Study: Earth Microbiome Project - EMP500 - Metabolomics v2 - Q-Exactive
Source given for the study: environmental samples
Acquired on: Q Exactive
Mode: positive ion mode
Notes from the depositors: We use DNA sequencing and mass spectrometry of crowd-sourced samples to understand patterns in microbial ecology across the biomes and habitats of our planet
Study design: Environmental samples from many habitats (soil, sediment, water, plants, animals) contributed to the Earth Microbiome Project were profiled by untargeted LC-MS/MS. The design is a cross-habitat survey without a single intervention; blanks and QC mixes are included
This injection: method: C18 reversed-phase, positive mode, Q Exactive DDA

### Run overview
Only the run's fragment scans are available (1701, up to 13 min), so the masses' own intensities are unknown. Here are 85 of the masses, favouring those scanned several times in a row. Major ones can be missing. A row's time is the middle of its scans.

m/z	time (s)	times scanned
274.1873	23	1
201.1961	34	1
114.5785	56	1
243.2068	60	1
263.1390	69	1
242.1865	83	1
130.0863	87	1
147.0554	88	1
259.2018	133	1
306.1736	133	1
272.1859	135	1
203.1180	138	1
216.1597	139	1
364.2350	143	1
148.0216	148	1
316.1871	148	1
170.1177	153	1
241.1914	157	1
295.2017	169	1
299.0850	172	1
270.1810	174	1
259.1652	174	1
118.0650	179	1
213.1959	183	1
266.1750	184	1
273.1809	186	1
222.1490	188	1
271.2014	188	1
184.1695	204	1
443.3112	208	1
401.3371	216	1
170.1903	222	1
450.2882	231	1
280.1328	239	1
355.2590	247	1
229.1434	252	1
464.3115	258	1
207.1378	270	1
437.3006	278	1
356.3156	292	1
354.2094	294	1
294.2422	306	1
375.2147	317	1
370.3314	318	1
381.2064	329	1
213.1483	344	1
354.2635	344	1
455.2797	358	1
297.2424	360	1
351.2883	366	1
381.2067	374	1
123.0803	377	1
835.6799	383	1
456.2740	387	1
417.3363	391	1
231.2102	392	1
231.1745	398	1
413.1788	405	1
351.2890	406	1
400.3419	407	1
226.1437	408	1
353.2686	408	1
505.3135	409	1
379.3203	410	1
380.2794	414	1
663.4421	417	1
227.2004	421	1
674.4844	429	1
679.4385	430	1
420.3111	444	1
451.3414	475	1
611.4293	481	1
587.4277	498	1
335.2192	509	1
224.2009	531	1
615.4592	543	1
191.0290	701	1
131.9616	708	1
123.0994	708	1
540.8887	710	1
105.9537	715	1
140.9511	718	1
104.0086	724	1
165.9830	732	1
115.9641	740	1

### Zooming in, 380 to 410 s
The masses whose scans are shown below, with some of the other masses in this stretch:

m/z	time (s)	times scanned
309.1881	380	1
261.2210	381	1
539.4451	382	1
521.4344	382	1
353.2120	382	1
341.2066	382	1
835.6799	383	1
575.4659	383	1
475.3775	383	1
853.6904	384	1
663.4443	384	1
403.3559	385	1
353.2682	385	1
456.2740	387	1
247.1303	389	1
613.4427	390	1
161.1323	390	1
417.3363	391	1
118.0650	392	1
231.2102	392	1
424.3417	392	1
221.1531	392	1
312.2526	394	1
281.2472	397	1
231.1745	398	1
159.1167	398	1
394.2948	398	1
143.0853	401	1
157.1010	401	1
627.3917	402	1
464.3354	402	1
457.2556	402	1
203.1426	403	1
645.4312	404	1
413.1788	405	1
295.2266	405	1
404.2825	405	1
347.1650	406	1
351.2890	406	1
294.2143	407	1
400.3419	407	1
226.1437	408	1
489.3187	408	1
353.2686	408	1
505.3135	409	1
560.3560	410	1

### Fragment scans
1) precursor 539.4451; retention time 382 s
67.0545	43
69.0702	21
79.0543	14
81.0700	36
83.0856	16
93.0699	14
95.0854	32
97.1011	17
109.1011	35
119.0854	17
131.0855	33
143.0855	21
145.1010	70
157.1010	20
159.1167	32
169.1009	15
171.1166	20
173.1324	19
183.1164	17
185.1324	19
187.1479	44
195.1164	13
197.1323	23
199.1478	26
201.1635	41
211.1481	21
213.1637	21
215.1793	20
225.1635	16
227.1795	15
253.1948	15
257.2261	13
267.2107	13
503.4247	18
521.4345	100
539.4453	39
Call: Best ion formula, uncertain: C36H59O3+. (p = 0.78).
Peak formulas, by exact mass: 67.0545 C5H7+; 69.0702 C5H9+; 79.0543 C6H7+; 81.0700 C6H9+; 83.0856 C6H11+; 93.0699 C7H9+; 95.0854 C7H11+; 97.1011 C7H13+; 109.1011 C8H13+; 119.0854 C9H11+; 131.0855 C10H11+; 143.0855 C11H11+; 145.1010 C11H13+; 157.1010 C12H13+; 159.1167 C12H15+; 169.1009 C13H13+; 171.1166 C13H15+; 173.1324 C13H17+; 183.1164 C14H15+; 185.1324 C14H17+; 187.1479 C14H19+; 195.1164 C15H15+; 197.1323 C15H17+; 199.1478 C15H19+; 201.1635 C15H21+; 211.1481 C16H19+; 213.1637 C16H21+; 215.1793 C16H23+; 225.1635 C17H21+; 227.1795 C17H23+; 253.1948 C19H25+; 257.2261 C19H29+; 267.2107 C20H27+; 503.4247 C36H55O+ loss of 2 H2O; 521.4345 C36H57O2+ loss of H2O; 539.4453 C36H59O3+ precursor

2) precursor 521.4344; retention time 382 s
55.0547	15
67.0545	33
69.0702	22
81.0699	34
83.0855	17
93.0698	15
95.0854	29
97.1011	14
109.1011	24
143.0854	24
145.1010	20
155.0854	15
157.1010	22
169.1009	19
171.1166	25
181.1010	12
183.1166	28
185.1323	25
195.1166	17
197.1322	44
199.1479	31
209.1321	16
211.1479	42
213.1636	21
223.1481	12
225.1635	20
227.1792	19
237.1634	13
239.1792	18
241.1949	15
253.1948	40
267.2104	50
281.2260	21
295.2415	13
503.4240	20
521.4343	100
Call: Best ion formula, uncertain: C36H57O2+. Another ion of the same compound would help confirm this. (p = 0.75).
Peak formulas, by exact mass: 55.0547 C4H7+; 67.0545 C5H7+; 69.0702 C5H9+; 81.0699 C6H9+; 83.0855 C6H11+; 93.0698 C7H9+; 95.0854 C7H11+; 97.1011 C7H13+; 109.1011 C8H13+; 143.0854 C11H11+; 145.1010 C11H13+; 155.0854 C12H11+; 157.1010 C12H13+; 169.1009 C13H13+; 171.1166 C13H15+; 181.1010 C14H13+; 183.1166 C14H15+; 185.1323 C14H17+; 195.1166 C15H15+; 197.1322 C15H17+; 199.1479 C15H19+; 209.1321 C16H17+; 211.1479 C16H19+; 213.1636 C16H21+; 223.1481 C17H19+; 225.1635 C17H21+; 227.1792 C17H23+; 237.1634 C18H21+; 239.1792 C18H23+; 241.1949 C18H25+; 253.1948 C19H25+; 267.2104 C20H27+; 281.2260 C21H29+; 295.2415 C22H31+; 503.4240 C36H55O+ loss of H2O; 521.4343 C36H57O2+ precursor

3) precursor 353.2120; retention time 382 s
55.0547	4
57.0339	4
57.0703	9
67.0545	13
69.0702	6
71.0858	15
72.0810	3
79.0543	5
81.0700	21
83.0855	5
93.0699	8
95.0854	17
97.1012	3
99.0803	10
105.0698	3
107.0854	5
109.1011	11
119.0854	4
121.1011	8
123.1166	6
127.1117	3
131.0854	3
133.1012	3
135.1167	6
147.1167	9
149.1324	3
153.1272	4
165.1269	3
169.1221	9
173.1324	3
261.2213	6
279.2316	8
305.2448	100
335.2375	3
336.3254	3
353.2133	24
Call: Best ion formula, uncertain: C23H29O3+. May be an in-source fragment.

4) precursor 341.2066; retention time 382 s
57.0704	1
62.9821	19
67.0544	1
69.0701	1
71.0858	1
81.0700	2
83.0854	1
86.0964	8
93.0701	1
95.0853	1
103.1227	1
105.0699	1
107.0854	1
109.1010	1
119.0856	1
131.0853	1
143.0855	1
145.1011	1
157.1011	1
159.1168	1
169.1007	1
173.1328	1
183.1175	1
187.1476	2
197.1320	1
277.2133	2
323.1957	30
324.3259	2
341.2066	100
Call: Best ion formula, uncertain: C17H29N2O5+. This scan alone may not settle the call. (p = 0.78).
Peak formulas, by exact mass: 67.0544 C5H7+; 81.0700 C6H9+; 86.0964 C5H12N+; 95.0853 C7H11+; 131.0853 C10H11+; 187.1476 C14H19+; 323.1957 C17H27N2O4+ loss of H2O; 341.2066 C17H29N2O5+ precursor

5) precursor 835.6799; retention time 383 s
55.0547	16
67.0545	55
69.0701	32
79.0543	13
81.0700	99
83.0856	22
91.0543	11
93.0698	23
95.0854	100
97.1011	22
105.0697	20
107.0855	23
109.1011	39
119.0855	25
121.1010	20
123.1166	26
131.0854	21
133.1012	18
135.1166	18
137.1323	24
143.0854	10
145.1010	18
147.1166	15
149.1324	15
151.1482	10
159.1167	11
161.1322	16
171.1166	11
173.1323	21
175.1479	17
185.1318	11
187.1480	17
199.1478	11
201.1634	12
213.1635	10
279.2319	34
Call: Low-mass fragments fit 173.1323 C13H17+, 171.1166 C13H15+, 161.1322 C12H17+, 159.1167 C12H15+, 151.1482 C11H19+, 149.1324 C11H17+, 147.1166 C11H15+, 145.1010 C11H13+, 143.0854 C11H11+, 137.1323 C10H17+, 135.1166 C10H15+, 133.1012 C10H13+, 131.0854 C10H11+, 123.1166 C9H15+, 119.0855 C9H11+, 109.1011 C8H13+, 107.0855 C8H11+, 105.0697 C8H9+, 97.1011 C7H13+, 95.0854 C7H11+, 93.0698 C7H9+, 91.0543 C7H7+, 83.0856 C6H11+, 81.0700 C6H9+, 79.0543 C6H7+, 69.0701 C5H9+, 67.0545 C5H7+.

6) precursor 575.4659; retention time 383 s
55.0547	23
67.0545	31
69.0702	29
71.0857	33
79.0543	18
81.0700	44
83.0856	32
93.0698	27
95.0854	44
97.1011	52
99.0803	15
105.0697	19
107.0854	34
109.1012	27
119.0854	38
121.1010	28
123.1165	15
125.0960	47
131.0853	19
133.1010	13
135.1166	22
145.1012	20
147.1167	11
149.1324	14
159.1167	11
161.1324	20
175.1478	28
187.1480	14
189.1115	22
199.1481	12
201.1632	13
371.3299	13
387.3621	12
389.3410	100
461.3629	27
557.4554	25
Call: Best ion formula, uncertain: C36H63O5+. Another ion of the same compound would help confirm this. (p = 0.54).
Peak formulas, by exact mass: 55.0547 C4H7+; 67.0545 C5H7+; 69.0702 C5H9+; 71.0857 C5H11+; 79.0543 C6H7+; 81.0700 C6H9+; 83.0856 C6H11+; 93.0698 C7H9+; 95.0854 C7H11+; 97.1011 C7H13+; 99.0803 C6H11O+; 105.0697 C8H9+; 107.0854 C8H11+; 109.1012 C8H13+; 119.0854 C9H11+; 123.1165 C9H15+; 125.0960 C8H13O+; 131.0853 C10H11+; 133.1010 C10H13+; 135.1166 C10H15+; 145.1012 C11H13+; 147.1167 C11H15+; 149.1324 C11H17+; 159.1167 C12H15+; 161.1324 C12H17+; 175.1478 C13H19+; 187.1480 C14H19+; 189.1115 C9H17O4+; 199.1481 C15H19+; 201.1632 C15H21+; 371.3299 C26H43O+; 387.3621 C27H47O+; 389.3410 C26H45O2+; 461.3629 C29H49O4+; 557.4554 C36H61O4+ loss of H2O

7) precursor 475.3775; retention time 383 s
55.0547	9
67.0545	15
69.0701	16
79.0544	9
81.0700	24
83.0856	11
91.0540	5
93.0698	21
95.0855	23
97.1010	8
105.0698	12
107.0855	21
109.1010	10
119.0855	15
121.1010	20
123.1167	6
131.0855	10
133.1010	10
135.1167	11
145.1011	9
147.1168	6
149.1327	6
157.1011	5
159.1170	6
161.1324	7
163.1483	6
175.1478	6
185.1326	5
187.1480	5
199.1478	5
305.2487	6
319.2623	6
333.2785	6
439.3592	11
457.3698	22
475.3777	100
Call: Ion formula C30H51O4+; adduct and structure open. (p = 0.99).
Peak formulas, by exact mass: 55.0547 C4H7+; 67.0545 C5H7+; 69.0701 C5H9+; 79.0544 C6H7+; 81.0700 C6H9+; 83.0856 C6H11+; 91.0540 C7H7+; 93.0698 C7H9+; 95.0855 C7H11+; 97.1010 C7H13+; 105.0698 C8H9+; 107.0855 C8H11+; 109.1010 C8H13+; 119.0855 C9H11+; 123.1167 C9H15+; 131.0855 C10H11+; 133.1010 C10H13+; 135.1167 C10H15+; 145.1011 C11H13+; 147.1168 C11H15+; 149.1327 C11H17+; 157.1011 C12H13+; 159.1170 C12H15+; 161.1324 C12H17+; 163.1483 C12H19+; 175.1478 C13H19+; 185.1326 C14H17+; 187.1480 C14H19+; 199.1478 C15H19+; 319.2623 C21H35O2+; 333.2785 C22H37O2+; 475.3777 C30H51O4+ precursor

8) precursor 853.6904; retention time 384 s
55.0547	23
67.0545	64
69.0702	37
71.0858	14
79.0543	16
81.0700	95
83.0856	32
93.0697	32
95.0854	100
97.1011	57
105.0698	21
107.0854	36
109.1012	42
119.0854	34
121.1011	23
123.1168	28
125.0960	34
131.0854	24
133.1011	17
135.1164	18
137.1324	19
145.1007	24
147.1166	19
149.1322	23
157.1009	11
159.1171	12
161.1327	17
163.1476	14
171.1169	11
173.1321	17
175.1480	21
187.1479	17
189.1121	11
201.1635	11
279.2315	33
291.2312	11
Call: Low-mass fragments fit 173.1321 C13H17+, 171.1169 C13H15+, 163.1476 C12H19+, 161.1327 C12H17+, 159.1171 C12H15+, 157.1009 C12H13+, 149.1322 C11H17+, 147.1166 C11H15+, 145.1007 C11H13+, 137.1324 C10H17+, 135.1164 C10H15+, 133.1011 C10H13+, 131.0854 C10H11+, 125.0960 C8H13O+, 123.1168 C9H15+, 119.0854 C9H11+, 109.1012 C8H13+, 107.0854 C8H11+, 105.0698 C8H9+, 97.1011 C7H13+, 95.0854 C7H11+, 93.0697 C7H9+, 83.0856 C6H11+, 81.0700 C6H9+, 79.0543 C6H7+, 71.0858 C5H11+, 69.0702 C5H9+, 67.0545 C5H7+.

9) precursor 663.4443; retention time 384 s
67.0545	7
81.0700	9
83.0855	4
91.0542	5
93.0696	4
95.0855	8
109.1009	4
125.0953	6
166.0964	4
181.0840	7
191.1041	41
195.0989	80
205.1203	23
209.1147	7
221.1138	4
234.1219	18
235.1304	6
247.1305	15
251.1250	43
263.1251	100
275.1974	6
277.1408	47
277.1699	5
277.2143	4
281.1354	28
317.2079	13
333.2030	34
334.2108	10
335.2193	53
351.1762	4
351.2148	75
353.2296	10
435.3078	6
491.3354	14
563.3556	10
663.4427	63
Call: C36H64NaO9+; most likely C36H64O9 as [M+Na]+. No structure assigned. (p = 0.76).
Peak formulas, by exact mass: 67.0545 C5H7+; 81.0700 C6H9+; 91.0542 C7H7+; 93.0696 C7H9+; 95.0855 C7H11+; 109.1009 C8H13+; 125.0953 C8H13O+; 181.0840 C8H14NaO3+; 191.1041 C10H16NaO2+; 195.0989 C9H16NaO3+; 205.1203 C11H18NaO2+; 209.1147 C10H18NaO3+; 235.1304 C12H20NaO3+; 247.1305 C13H20NaO3+; 251.1250 C12H20NaO4+; 263.1251 C13H20NaO4+; 275.1974 C16H28NaO2+; 277.1408 C14H22NaO4+; 277.2143 C16H30NaO2+; 281.1354 C13H22NaO5+; 317.2079 C18H30NaO3+; 333.2030 C18H30NaO4+; 335.2193 C18H32NaO4+; 351.2148 C18H32NaO5+; 353.2296 C18H34NaO5+; 435.3078 C24H44NaO5+; 563.3556 C30H52NaO8+; 663.4427 C36H64NaO9+ precursor

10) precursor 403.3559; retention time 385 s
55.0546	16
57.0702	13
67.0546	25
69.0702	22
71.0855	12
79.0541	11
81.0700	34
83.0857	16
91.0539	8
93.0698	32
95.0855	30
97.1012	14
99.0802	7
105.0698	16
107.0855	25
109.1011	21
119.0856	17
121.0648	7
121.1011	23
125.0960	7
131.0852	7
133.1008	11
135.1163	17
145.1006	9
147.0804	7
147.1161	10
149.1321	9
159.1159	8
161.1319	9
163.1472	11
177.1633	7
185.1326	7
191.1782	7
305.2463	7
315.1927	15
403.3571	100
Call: Ion formula C27H47O2+; adduct and structure open. (p = 1.00).
Peak formulas, by exact mass: 55.0546 C4H7+; 57.0702 C4H9+; 67.0546 C5H7+; 69.0702 C5H9+; 71.0855 C5H11+; 79.0541 C6H7+; 81.0700 C6H9+; 83.0857 C6H11+; 91.0539 C7H7+; 93.0698 C7H9+; 95.0855 C7H11+; 97.1012 C7H13+; 99.0802 C6H11O+; 105.0698 C8H9+; 107.0855 C8H11+; 109.1011 C8H13+; 119.0856 C9H11+; 121.0648 C8H9O+; 125.0960 C8H13O+; 131.0852 C10H11+; 133.1008 C10H13+; 135.1163 C10H15+; 145.1006 C11H13+; 147.0804 C10H11O+; 147.1161 C11H15+; 149.1321 C11H17+; 159.1159 C12H15+; 161.1319 C12H17+; 163.1472 C12H19+; 177.1633 C13H21+; 185.1326 C14H17+; 403.3571 C27H47O2+ precursor

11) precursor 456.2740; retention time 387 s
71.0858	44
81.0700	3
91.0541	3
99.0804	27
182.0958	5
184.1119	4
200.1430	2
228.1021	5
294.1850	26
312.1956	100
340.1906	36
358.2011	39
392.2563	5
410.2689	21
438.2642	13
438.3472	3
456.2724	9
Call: Ion formula C27H38NO5+; adduct and structure open. (p = 0.98).
Peak formulas, by exact mass: 71.0858 C5H11+; 99.0804 C6H11O+; 182.0958 C13H12N+; 184.1119 C13H14N+; 228.1021 C14H14NO2+; 294.1850 C20H24NO+; 312.1956 C20H26NO2+; 340.1906 C21H26NO3+; 358.2011 C21H28NO4+ loss of C6H10O; 410.2689 C26H36NO3+ loss of CH2O2; 438.2642 C27H36NO4+ loss of H2O; 456.2724 C27H38NO5+ precursor

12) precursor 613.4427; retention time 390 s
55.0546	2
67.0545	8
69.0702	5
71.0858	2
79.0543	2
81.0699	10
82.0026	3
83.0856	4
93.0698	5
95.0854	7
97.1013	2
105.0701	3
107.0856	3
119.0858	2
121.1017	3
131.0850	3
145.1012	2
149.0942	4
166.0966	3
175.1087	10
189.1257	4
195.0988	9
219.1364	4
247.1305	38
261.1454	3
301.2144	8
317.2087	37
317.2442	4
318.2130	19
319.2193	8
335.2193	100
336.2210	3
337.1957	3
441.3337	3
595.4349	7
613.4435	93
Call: Low-mass fragments fit 95.0854 C7H11+, 93.0698 C7H9+, 81.0699 C6H9+, 67.0545 C5H7+.

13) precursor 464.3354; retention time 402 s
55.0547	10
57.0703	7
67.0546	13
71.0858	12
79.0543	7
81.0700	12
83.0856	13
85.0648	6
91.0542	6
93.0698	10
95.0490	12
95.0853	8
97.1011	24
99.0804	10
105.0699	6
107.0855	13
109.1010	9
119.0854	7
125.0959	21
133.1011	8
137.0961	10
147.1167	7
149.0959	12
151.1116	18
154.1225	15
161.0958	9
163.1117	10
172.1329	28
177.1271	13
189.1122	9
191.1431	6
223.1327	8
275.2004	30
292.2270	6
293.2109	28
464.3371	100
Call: Best ion formula, uncertain: C27H46NO5+. (p = 0.74).
Peak formulas, by exact mass: 55.0547 C4H7+; 57.0703 C4H9+; 67.0546 C5H7+; 71.0858 C5H11+; 79.0543 C6H7+; 81.0700 C6H9+; 83.0856 C6H11+; 85.0648 C5H9O+; 91.0542 C7H7+; 93.0698 C7H9+; 95.0490 C6H7O+; 95.0853 C7H11+; 97.1011 C7H13+; 99.0804 C6H11O+; 105.0699 C8H9+; 107.0855 C8H11+; 109.1010 C8H13+; 119.0854 C9H11+; 125.0959 C8H13O+; 133.1011 C10H13+; 137.0961 C9H13O+; 147.1167 C11H15+; 149.0959 C10H13O+; 151.1116 C10H15O+; 154.1225 C9H16NO+; 161.0958 C11H13O+; 163.1117 C11H15O+; 172.1329 C9H18NO2+; 177.1271 C12H17O+; 189.1122 C9H17O4+; 191.1431 C13H19O+; 223.1327 C13H19O3+; 275.2004 C18H27O2+; 292.2270 C18H30NO2+; 293.2109 C18H29O3+; 464.3371 C27H46NO5+ precursor

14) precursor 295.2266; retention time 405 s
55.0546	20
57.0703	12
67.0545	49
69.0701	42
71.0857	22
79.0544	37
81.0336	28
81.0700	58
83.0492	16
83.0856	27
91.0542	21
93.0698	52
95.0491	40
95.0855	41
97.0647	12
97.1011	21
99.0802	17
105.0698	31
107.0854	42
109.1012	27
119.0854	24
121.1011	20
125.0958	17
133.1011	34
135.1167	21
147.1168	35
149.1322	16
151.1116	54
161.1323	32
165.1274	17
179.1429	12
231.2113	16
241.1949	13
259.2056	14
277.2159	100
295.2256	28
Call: Tentatively the lipid FA 18:3;O (C18H30O3, [M+H]+). (p = 0.56).
Peak formulas, by exact mass: 55.0546 C4H7+; 57.0703 C4H9+; 67.0545 C5H7+; 69.0701 C5H9+; 71.0857 C5H11+; 79.0544 C6H7+; 81.0336 C5H5O+; 81.0700 C6H9+; 83.0492 C5H7O+; 83.0856 C6H11+; 91.0542 C7H7+; 93.0698 C7H9+; 95.0491 C6H7O+; 95.0855 C7H11+; 97.0647 C6H9O+; 97.1011 C7H13+; 99.0802 C6H11O+; 105.0698 C8H9+; 107.0854 C8H11+; 109.1012 C8H13+; 119.0854 C9H11+; 125.0958 C8H13O+; 133.1011 C10H13+; 135.1167 C10H15+; 147.1168 C11H15+; 149.1322 C11H17+; 151.1116 C10H15O+; 161.1323 C12H17+; 165.1274 C11H17O+; 179.1429 C12H19O+; 231.2113 C17H27+ loss of CH2O2 + H2O; 241.1949 C18H25+ loss of 3 H2O; 259.2056 C18H27O+ loss of 2 H2O; 277.2159 C18H29O2+ loss of H2O; 295.2256 C18H31O3+ precursor

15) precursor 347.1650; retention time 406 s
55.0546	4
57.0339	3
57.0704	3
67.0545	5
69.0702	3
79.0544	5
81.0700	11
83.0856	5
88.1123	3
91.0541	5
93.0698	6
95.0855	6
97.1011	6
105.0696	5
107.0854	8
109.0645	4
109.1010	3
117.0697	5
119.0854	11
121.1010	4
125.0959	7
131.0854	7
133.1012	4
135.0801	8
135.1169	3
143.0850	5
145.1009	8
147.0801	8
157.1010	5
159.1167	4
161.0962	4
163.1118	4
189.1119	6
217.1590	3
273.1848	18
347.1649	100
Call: Best ion formula, uncertain: C18H28NaO3S+. Another ion of the same compound would help confirm this. (p = 0.64).
Peak formulas, by exact mass: 55.0546 C4H7+; 57.0339 C3H5O+; 57.0704 C4H9+; 67.0545 C5H7+; 69.0702 C5H9+; 79.0544 C6H7+; 81.0700 C6H9+; 83.0856 C6H11+; 91.0541 C7H7+; 93.0698 C7H9+; 95.0855 C7H11+; 97.1011 C7H13+; 105.0696 C8H9+; 107.0854 C8H11+; 109.0645 C7H9O+; 109.1010 C8H13+; 117.0697 C9H9+; 119.0854 C9H11+; 125.0959 C8H13O+; 131.0854 C10H11+; 133.1012 C10H13+; 135.0801 C9H11O+; 135.1169 C10H15+; 143.0850 C11H11+; 145.1009 C11H13+; 147.0801 C10H11O+; 157.1010 C12H13+; 159.1167 C12H15+; 161.0962 C11H13O+; 163.1118 C11H15O+; 217.1590 C15H21O+; 273.1848 C18H25O2+; 347.1649 C18H28NaO3S+ precursor

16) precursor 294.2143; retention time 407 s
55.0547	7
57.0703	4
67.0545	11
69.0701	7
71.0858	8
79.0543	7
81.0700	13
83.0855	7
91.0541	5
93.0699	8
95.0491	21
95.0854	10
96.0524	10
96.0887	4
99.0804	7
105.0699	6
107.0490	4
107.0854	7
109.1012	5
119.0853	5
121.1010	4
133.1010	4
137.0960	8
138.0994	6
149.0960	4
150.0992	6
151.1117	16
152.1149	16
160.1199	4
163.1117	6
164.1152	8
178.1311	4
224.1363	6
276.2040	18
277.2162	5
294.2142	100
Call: Ion formula C18H29O3+; adduct and structure open. The selected precursor is its M+1 isotope peak. (p = 0.98)

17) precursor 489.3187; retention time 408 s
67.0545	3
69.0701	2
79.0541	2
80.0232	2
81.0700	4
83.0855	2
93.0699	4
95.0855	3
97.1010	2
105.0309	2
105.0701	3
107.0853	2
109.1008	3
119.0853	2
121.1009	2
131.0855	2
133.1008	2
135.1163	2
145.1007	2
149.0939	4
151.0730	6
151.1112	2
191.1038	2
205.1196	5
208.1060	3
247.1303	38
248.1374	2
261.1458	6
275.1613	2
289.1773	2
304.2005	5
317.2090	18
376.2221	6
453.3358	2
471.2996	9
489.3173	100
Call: Low-mass fragments fit 151.1112 C10H15O+, 145.1007 C11H13+, 135.1163 C10H15+, 133.1008 C10H13+, 131.0855 C10H11+, 119.0853 C9H11+, 109.1008 C8H13+, 107.0853 C8H11+, 105.0701 C8H9+, 95.0855 C7H11+, 93.0699 C7H9+, 83.0855 C6H11+, 81.0700 C6H9+, 79.0541 C6H7+, 69.0701 C5H9+, 67.0545 C5H7+. Formula candidates: C27H46NaO6+, score 0.21.

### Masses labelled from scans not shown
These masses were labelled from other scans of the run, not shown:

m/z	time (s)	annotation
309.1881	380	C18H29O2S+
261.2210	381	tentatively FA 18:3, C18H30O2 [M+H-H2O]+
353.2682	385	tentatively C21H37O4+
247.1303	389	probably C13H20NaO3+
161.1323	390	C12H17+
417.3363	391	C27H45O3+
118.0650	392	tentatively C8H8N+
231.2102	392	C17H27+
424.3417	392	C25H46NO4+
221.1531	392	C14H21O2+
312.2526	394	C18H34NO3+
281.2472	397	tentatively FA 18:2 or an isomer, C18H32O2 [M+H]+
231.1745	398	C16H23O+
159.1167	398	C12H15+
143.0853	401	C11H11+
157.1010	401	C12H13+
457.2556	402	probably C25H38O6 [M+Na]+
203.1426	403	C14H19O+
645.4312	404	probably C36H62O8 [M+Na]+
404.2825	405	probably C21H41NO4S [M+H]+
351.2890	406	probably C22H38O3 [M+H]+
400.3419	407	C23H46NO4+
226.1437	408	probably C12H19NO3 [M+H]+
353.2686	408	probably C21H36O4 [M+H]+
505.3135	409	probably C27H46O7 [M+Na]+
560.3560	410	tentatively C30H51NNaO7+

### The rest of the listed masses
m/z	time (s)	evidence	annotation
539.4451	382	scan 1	tentatively C36H59O3+
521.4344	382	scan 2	tentatively C36H57O2+
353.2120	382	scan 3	tentatively C23H29O3+
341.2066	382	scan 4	tentatively C17H29N2O5+
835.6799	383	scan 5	unknown
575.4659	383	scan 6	tentatively C36H63O5+
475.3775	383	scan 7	C30H51O4+
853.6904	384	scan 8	unknown
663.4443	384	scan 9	probably C36H64O9 [M+Na]+
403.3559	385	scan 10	C27H47O2+
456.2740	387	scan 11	C27H38NO5+
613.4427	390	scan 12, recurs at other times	unknown (perhaps background, or a peak's tail)
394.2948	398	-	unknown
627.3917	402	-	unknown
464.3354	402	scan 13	tentatively C27H46NO5+
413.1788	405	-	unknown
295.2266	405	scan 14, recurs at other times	tentatively FA 18:3;O, C18H30O3 [M+H]+ (perhaps background, or a peak's tail)
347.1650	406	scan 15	tentatively C18H28NaO3S+
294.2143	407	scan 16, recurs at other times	perhaps an isotope peak of C18H29O3+ (perhaps background, or a peak's tail)
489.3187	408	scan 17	unknown